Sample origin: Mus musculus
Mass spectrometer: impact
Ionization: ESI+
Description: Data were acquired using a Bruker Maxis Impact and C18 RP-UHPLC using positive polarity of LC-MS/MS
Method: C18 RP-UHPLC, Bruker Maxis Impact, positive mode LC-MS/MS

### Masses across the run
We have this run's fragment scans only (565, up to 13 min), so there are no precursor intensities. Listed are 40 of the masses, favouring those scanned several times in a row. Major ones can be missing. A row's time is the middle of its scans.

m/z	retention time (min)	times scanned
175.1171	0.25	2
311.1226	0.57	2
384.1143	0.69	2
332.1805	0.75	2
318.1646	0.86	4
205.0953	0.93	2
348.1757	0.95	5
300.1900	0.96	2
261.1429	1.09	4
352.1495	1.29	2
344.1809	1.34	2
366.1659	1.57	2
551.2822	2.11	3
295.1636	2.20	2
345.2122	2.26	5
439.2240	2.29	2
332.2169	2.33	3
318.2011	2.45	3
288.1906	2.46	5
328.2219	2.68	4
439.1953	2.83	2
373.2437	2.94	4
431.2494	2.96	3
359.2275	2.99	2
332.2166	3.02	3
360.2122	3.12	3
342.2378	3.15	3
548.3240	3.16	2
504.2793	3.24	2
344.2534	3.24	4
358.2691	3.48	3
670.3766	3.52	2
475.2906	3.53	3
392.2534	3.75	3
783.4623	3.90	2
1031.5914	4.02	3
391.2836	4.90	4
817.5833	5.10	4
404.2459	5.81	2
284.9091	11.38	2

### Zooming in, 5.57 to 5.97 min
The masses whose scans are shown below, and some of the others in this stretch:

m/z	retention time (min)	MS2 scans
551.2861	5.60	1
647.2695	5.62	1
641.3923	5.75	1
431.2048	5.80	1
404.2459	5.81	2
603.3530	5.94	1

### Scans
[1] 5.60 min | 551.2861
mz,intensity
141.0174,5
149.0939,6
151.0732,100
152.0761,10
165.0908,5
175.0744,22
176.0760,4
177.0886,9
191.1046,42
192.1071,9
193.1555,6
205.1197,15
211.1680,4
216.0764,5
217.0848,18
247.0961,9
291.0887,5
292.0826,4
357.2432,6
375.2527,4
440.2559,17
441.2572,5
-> Ion formula probably C29H43O10+. Another ion of the same compound would help confirm this. Confidence 0.58.
Peak formulas, by exact mass:
- 141.0174 C6H5O4+
- 149.0939 C10H13O+
- 151.0732 C9H11O2+
- 165.0908 C10H13O2+
- 175.0744 C11H11O2+
- 177.0886 C11H13O2+
- 191.1046 C12H15O2+
- 193.1555 C13H21O+
- 205.1197 C13H17O2+
- 211.1680 C13H23O2+
- 217.0848 C13H13O3+
- 247.0961 C14H15O4+
- 375.2527 C23H35O4+ (loss of C6H8O6)

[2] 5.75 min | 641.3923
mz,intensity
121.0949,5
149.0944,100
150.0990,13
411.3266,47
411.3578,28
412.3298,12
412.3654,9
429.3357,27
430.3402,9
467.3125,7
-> Ion formula probably C34H57O11+. A better scan would help confirm this. Confidence 0.60.
Peak formulas, by exact mass:
- 149.0944 C10H13O+
- 411.3578 C29H47O+
- 429.3357 C28H45O3+
- 467.3125 C23H47O9+ (loss of C11H10O2)

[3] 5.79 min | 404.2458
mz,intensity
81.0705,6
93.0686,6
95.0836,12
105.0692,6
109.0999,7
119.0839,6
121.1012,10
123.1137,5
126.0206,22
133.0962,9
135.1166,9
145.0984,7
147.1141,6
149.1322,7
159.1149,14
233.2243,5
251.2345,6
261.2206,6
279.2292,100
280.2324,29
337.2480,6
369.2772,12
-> A weak lead: FA 18:2;O amide of taurine, C20H37NO5S, [M+H]+. Confidence 0.88.
Peak formulas, by exact mass:
- 81.0705 C6H9+
- 93.0686 C7H9+
- 95.0836 C7H11+
- 105.0692 C8H9+
- 109.0999 C8H13+
- 119.0839 C9H11+
- 121.1012 C9H13+
- 126.0206 C2H8NO3S+
- 135.1166 C10H15+
- 145.0984 C11H13+
- 147.1141 C11H15+
- 149.1322 C11H17+
- 159.1149 C12H15+
- 233.2243 C17H29+ (loss of C3H9NO5S)
- 251.2345 C17H31O+ (loss of C3H7NO4S)
- 279.2292 C18H31O2+ (loss of C2H7NO3S)

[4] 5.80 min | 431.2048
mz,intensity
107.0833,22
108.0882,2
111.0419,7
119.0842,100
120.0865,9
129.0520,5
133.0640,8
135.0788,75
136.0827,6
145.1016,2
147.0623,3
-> Composition C24H31O7+; not identified further. Confidence 0.98.
Peak formulas, by exact mass:
- 107.0833 C8H11+
- 111.0419 C6H7O2+
- 119.0842 C9H11+
- 129.0520 C6H9O3+
- 133.0640 C9H9O+
- 135.0788 C9H11O+

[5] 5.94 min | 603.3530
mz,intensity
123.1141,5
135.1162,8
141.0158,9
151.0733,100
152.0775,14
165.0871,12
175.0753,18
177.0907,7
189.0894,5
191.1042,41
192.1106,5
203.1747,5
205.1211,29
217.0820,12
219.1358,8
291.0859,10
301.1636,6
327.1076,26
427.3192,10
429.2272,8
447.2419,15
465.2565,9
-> Composition C34H51O9+; not identified further. Confidence 0.92.
Peak formulas, by exact mass:
- 123.1141 C9H15+
- 135.1162 C10H15+
- 141.0158 C6H5O4+
- 151.0733 C9H11O2+
- 175.0753 C11H11O2+
- 177.0907 C11H13O2+
- 189.0894 C12H13O2+
- 191.1042 C12H15O2+
- 205.1211 C13H17O2+
- 217.0820 C13H13O3+
- 219.1358 C14H19O2+
- 291.0859 C15H15O6+
- 301.1636 C15H25O6+
- 427.3192 C28H43O3+ (loss of C6H8O6)

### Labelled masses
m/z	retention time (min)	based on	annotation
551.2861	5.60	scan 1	tentatively C29H43O10+
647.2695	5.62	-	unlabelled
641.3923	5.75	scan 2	tentatively C34H57O11+
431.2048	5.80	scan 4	C24H31O7+
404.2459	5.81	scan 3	tentatively FA 18:2;O amide of taurine, C20H37NO5S [M+H]+
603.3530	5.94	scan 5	C34H51O9+